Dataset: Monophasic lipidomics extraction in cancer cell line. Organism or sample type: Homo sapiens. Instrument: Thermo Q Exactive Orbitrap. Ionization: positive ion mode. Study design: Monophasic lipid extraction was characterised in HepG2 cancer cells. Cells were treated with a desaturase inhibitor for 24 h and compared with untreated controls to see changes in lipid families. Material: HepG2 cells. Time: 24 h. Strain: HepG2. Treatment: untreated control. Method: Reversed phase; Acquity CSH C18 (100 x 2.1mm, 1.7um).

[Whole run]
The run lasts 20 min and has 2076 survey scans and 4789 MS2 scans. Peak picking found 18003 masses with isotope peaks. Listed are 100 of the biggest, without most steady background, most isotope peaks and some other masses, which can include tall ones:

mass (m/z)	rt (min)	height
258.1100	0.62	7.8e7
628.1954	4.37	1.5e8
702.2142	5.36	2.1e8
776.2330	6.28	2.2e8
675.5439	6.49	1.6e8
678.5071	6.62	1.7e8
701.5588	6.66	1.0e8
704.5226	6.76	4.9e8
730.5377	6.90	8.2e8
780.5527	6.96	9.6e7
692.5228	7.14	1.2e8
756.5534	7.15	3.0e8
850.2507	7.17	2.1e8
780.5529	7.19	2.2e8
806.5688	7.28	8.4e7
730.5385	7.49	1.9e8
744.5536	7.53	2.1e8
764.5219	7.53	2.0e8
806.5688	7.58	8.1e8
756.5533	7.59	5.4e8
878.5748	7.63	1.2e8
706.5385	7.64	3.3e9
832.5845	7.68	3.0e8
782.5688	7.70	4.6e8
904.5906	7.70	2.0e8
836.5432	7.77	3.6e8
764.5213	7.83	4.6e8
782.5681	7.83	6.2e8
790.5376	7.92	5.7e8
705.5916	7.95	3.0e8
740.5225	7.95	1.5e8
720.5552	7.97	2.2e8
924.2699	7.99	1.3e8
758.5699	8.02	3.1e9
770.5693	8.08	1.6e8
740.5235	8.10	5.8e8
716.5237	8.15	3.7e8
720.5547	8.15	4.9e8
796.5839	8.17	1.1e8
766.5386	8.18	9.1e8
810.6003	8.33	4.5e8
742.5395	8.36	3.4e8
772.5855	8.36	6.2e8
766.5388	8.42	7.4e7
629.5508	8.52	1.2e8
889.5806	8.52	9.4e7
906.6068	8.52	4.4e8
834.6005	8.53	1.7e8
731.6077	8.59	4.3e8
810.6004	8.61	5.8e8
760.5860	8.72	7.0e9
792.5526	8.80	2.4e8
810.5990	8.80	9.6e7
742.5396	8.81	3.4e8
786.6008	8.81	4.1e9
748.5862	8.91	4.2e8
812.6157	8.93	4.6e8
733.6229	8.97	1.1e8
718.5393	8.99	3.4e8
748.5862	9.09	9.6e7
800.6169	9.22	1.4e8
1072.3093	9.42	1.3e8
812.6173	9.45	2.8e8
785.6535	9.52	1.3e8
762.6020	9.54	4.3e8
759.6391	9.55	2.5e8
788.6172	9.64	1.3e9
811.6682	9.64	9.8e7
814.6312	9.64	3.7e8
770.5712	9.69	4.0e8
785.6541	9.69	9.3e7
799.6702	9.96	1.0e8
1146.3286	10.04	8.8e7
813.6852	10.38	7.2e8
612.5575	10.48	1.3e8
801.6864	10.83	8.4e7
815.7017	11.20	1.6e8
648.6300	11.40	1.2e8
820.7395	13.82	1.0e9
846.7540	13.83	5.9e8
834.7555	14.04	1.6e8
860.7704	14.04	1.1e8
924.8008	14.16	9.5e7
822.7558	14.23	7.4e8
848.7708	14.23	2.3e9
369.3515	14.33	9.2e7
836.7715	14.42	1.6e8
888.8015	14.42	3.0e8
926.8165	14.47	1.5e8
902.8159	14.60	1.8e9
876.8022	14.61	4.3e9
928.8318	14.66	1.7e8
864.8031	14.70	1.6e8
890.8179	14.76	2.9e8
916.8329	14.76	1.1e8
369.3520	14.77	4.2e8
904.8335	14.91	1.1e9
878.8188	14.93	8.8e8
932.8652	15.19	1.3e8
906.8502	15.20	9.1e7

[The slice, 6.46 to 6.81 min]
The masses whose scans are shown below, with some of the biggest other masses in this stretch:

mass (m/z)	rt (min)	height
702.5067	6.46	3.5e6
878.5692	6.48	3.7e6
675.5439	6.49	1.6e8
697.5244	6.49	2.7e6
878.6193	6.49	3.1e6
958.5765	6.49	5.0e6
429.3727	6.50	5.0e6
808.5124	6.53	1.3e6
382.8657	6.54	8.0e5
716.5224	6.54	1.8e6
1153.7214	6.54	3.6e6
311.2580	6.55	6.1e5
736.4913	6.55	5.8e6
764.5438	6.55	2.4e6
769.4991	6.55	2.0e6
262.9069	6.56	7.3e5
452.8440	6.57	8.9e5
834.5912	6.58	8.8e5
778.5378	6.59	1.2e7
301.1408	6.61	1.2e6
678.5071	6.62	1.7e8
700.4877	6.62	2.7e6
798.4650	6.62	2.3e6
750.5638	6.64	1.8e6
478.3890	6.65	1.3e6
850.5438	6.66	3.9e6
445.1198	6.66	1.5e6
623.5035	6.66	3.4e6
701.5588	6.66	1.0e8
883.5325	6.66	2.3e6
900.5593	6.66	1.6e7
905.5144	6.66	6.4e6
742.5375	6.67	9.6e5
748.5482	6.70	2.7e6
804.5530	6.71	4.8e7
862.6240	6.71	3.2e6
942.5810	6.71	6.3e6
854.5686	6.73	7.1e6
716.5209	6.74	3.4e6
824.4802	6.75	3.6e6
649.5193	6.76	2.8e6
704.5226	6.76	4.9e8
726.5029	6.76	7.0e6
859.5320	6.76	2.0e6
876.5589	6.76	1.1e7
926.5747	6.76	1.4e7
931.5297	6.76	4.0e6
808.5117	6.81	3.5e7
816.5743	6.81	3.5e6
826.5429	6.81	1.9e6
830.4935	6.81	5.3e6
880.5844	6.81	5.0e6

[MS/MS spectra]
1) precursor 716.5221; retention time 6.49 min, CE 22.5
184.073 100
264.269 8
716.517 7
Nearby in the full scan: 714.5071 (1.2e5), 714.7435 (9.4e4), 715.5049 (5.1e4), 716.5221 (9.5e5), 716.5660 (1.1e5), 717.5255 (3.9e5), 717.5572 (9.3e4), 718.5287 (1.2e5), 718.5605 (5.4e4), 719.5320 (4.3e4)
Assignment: Ion formula probably C39H75NO8P+.
Peak assignments: 184.073 = C5H15NO4P+; 264.269 = C18H34N+; 716.517 = precursor

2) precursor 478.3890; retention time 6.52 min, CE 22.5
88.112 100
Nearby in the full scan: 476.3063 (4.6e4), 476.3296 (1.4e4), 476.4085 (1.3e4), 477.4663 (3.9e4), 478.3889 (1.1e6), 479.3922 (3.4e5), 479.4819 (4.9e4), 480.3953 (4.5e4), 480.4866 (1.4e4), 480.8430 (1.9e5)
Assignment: Composition C29H52NO4+; not identified further. This scan alone may not settle the call. Confidence 0.95.
Peak assignments: 88.112 = C5H14N+

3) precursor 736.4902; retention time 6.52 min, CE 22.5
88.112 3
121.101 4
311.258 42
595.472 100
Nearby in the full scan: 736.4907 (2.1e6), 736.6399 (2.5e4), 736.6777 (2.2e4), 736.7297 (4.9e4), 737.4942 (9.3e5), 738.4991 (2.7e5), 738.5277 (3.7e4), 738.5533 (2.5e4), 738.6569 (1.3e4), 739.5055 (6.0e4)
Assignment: [M+H]+ of PE 36:6, C41H70NO8P (rule-based lipid annotation).
Peak assignments: 311.258 = C19H35O3+; 595.472 = C39H63O4+ loss of C2H8NO4P

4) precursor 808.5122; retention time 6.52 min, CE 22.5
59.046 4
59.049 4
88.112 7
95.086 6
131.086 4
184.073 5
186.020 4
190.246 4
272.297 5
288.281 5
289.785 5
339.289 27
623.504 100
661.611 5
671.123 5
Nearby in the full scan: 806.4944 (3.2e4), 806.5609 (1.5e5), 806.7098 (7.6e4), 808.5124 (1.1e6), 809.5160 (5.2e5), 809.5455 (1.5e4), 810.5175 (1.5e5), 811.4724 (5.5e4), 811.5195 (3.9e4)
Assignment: PS 38:6, C44H74NO10P, [M+H]+; phosphatidylserine by its class-specific fragments.
Peak assignments: 59.049 = C3H7O+; 88.112 = C5H14N+; 95.086 = C7H11+; 131.086 = C10H11+; 339.289 = C21H39O3+

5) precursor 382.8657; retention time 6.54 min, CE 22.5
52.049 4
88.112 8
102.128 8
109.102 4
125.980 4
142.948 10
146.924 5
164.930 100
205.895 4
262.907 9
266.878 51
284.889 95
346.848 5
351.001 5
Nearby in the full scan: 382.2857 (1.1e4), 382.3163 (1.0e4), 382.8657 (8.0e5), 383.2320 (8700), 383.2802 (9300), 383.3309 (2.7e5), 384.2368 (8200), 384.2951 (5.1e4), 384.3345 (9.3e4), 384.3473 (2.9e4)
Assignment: Likely inorganic or metal-containing ion. Confidence 0.80.

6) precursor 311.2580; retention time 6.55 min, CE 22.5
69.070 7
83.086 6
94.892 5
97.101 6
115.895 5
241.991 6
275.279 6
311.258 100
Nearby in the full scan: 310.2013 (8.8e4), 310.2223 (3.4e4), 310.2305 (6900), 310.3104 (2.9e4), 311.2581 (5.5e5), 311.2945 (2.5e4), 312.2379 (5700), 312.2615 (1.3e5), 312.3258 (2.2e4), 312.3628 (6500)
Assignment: Comes out with scan 3, whose fragments include this mass, so it may be a piece formed before the scan. From this scan alone: Ion formula probably C19H35O3+.

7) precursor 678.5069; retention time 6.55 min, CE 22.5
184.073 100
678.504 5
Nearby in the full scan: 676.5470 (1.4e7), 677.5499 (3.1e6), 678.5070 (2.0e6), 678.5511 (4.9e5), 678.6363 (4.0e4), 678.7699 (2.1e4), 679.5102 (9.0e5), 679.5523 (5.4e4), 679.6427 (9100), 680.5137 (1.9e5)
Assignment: Ion C36H73NO8P+, likely [M+H]+ of C36H72NO8P; structure open. Confidence 1.00. Class: Glycerophospholipids.
Peak assignments: 184.073 = C5H15NO4P+; 678.504 = precursor

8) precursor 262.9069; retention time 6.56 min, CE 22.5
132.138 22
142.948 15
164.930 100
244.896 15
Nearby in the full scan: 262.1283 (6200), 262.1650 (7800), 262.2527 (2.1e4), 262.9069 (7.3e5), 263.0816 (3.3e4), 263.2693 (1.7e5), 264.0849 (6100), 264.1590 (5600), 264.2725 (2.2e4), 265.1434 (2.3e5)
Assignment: Likely inorganic or metal-containing ion. Confidence 0.80.

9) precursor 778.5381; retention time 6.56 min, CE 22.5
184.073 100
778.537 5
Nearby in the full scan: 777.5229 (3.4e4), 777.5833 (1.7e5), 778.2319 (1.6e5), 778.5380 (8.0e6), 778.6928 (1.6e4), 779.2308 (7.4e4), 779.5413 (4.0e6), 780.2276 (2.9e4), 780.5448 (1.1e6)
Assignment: Ion C44H77NO8P+, likely [M+H]+ of C44H76NO8P; structure open. Confidence 0.89. Class: Glycerophospholipids.
Peak assignments: 184.073 = C5H15NO4P+; 778.537 = precursor

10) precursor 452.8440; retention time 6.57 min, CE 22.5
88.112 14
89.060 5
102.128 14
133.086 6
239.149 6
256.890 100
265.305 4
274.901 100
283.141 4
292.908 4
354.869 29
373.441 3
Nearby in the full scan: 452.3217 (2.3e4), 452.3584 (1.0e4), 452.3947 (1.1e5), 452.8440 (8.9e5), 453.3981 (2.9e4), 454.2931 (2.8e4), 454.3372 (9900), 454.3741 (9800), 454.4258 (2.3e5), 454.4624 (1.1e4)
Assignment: Likely inorganic or metal-containing ion. Confidence 0.80.

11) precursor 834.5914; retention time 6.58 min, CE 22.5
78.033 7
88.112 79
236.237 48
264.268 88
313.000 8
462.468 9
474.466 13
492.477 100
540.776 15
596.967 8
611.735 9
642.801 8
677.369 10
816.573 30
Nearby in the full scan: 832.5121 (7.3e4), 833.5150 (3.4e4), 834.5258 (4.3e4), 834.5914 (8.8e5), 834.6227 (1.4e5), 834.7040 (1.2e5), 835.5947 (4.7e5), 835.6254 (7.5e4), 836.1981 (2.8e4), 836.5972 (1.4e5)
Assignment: By mass alone: 88.112 C5H14N+, 78.033 C5H4N+. No formula scored well. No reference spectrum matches.

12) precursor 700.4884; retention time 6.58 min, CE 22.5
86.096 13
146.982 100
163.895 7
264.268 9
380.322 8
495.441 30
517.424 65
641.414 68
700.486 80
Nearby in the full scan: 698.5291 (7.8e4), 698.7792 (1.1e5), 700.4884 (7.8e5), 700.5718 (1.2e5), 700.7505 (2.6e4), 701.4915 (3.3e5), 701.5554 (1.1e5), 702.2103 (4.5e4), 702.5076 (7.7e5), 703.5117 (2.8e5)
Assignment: Elutes with scan 7, and the two masses fit one molecule, C36H72NO8P, as [M+H]+ there and [M+Na]+ here. [M+Na]+ of PC 28:0, C36H72NO8P; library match, given at the level the spectrum supports.
Peak assignments: 86.096 = C5H12N+; 146.982 = C2H5NaO4P+; 641.414 = C33H63NaO8P+ loss of C3H9N; 700.486 = precursor

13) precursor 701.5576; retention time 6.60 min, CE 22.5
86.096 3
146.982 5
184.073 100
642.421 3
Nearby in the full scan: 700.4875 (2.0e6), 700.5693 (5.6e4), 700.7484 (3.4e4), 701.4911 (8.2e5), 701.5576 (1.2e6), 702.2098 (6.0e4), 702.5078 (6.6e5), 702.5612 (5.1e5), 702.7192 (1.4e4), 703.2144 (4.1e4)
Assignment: Lipid SM 34:2;O2 (C39H77N2O6P, [M+H]+); chains and positions are not fixed. Confidence 0.97.
Peak assignments: 184.073 = C5H15NO4P+

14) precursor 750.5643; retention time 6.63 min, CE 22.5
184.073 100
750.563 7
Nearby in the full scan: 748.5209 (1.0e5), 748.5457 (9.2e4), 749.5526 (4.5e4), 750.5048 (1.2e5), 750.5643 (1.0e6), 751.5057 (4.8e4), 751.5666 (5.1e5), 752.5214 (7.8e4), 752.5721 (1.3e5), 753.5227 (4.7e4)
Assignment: Composition C40H81NO9P+; not identified further. Confidence 1.00. Class: Glycerophospholipids.
Peak assignments: 184.073 = C5H15NO4P+; 750.563 = precursor

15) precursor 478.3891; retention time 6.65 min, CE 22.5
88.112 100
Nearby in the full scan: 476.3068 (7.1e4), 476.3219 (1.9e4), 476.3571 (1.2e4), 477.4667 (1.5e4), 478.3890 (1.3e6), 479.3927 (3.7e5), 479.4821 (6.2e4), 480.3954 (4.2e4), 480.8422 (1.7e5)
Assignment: Composition C29H52NO4+; not identified further. Confidence 0.97.
Peak assignments: 88.112 = C5H14N+

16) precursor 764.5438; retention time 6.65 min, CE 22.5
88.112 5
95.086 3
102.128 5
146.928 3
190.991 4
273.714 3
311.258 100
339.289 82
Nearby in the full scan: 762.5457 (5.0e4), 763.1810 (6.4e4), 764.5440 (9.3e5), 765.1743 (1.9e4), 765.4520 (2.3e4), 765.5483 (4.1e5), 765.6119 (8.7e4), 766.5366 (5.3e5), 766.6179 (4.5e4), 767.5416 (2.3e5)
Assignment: Ion formula probably C40H79NO10P+.
Peak assignments: 311.258 = C19H35O3+; 339.289 = C21H39O3+

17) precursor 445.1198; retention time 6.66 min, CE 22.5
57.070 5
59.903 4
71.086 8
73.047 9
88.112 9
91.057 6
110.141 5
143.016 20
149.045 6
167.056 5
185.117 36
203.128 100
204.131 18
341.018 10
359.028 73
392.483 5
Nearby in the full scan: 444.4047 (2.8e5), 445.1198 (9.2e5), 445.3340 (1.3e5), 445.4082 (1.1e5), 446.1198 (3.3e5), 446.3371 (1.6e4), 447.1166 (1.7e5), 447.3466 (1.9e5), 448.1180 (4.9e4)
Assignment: By mass alone: 88.112 C5H14N+, 71.086 C5H11+. No formula scored well. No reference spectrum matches.

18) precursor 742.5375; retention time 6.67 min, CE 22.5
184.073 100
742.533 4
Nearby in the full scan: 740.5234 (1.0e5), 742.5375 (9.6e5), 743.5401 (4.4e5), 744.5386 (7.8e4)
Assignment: Ion formula probably C41H77NO8P+. Confidence 0.81. Class: Glycerophospholipids.
Peak assignments: 184.073 = C5H15NO4P+; 742.533 = precursor

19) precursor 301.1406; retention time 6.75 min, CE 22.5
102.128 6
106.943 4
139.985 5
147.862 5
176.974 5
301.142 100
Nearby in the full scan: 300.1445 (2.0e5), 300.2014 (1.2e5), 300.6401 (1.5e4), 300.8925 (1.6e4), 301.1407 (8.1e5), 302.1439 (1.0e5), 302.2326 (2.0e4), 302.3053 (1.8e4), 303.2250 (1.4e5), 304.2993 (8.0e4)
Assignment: Composition C16H22NaO4+; not identified further. Another ion of the same compound would help confirm this.

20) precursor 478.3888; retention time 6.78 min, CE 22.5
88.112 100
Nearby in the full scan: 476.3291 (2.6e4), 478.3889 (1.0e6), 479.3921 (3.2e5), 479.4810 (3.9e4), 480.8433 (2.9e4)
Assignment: Composition C29H52NO4+; not identified further. Confidence 0.97.
Peak assignments: 88.112 = C5H14N+

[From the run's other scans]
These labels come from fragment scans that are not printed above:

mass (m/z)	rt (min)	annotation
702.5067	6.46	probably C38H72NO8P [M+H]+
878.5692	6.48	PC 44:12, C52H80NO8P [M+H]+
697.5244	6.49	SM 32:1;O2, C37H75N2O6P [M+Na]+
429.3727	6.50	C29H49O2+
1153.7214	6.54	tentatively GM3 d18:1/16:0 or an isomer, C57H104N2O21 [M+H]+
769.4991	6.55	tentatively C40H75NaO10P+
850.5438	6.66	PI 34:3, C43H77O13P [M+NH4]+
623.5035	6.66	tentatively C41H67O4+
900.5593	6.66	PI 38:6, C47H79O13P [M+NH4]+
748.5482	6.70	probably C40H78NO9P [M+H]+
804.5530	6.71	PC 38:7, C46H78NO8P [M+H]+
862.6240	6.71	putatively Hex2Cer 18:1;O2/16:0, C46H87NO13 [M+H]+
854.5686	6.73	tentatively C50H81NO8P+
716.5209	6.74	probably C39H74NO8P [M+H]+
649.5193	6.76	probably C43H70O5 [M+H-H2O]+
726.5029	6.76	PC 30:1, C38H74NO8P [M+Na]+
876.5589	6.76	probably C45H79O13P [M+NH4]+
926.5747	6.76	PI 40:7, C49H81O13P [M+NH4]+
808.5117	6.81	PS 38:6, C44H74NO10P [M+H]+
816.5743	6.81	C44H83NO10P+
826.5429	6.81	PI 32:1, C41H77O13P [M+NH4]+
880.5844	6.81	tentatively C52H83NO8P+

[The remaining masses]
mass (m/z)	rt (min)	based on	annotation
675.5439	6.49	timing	probably [M+H]+ of the molecule that gives 697.5244 (SM 32:1;O2)
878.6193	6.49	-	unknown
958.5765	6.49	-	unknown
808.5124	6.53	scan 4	PS 38:6, C44H74NO10P [M+H]+
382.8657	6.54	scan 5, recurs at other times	probably an inorganic or metal-containing ion (perhaps background, or a peak's tail)
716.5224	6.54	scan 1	tentatively C39H75NO8P+
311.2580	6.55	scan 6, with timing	C19H35O3+, probably an in-source fragment of the molecule that gives 736.4913 (PE 36:6)
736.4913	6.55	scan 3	PE 36:6, C41H70NO8P [M+H]+
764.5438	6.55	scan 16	tentatively C40H79NO10P+
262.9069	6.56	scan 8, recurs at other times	probably an inorganic or metal-containing ion (perhaps background, or a peak's tail)
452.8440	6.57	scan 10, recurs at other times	probably an inorganic or metal-containing ion (perhaps background, or a peak's tail)
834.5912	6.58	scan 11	unknown
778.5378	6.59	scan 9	probably C44H76NO8P [M+H]+
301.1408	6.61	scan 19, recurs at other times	probably C16H22NaO4+ (perhaps background, or a peak's tail)
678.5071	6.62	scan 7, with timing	probably [M+H]+ of the molecule that gives 700.4877 (putatively PC 28:0)
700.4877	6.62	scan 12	putatively PC 28:0, C36H72NO8P [M+Na]+
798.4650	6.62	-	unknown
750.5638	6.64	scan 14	C40H81NO9P+
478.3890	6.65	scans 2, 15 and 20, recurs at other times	probably C29H52NO4+ (perhaps background, or a peak's tail)
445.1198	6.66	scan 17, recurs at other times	unknown (perhaps background, or a peak's tail)
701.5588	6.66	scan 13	SM 34:2;O2, C39H77N2O6P [M+H]+
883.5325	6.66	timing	probably [M+H]+ of the molecule that gives 900.5593 (PI 38:6)
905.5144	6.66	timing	probably [M+Na]+ of the molecule that gives 900.5593 (PI 38:6)
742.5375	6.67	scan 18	tentatively C41H77NO8P+
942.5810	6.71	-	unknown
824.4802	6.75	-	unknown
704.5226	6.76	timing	probably [M+H]+ of the molecule that gives 726.5029 (PC 30:1)
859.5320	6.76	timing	probably [M+H]+ of the molecule that gives 876.5589 (C45H79O13P)
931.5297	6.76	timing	probably [M+Na]+ of the molecule that gives 926.5747 (PI 40:7)
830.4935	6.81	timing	probably [M+Na]+ of the molecule that gives 808.5117 (PS 38:6)

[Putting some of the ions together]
- At 6.49 min, 2 masses probably come from one molecule, SM 32:1;O2 (C37H75N2O6P): 697.5244 [M+Na]+ and 675.5439 [M+H]+.
- At 6.55 min, 2 masses probably come from one molecule, PE 36:6 (C41H70NO8P): 736.4913 [M+H]+ and 311.2580 fragment.
- At 6.62 min, 2 masses probably come from one molecule, putatively PC 28:0 (C36H72NO8P): 700.4877 [M+Na]+ and 678.5071 [M+H]+.
- At 6.66 min, 3 masses probably come from one molecule, PI 38:6 (C47H79O13P): 900.5593 [M+NH4]+, 883.5325 [M+H]+ and 905.5144 [M+Na]+.
- At 6.76 min, 2 masses probably come from one molecule, PI 40:7 (C49H81O13P): 926.5747 [M+NH4]+ and 931.5297 [M+Na]+.
- At 6.76 min, 2 masses probably come from one molecule, PC 30:1 (C38H74NO8P): 726.5029 [M+Na]+ and 704.5226 [M+H]+.
- At 6.76 min, 2 masses probably come from one molecule, C45H79O13P: 876.5589 [M+NH4]+ and 859.5320 [M+H]+.
- At 6.81 min, 2 masses probably come from one molecule, PS 38:6 (C44H74NO10P): 808.5117 [M+H]+ and 830.4935 [M+Na]+.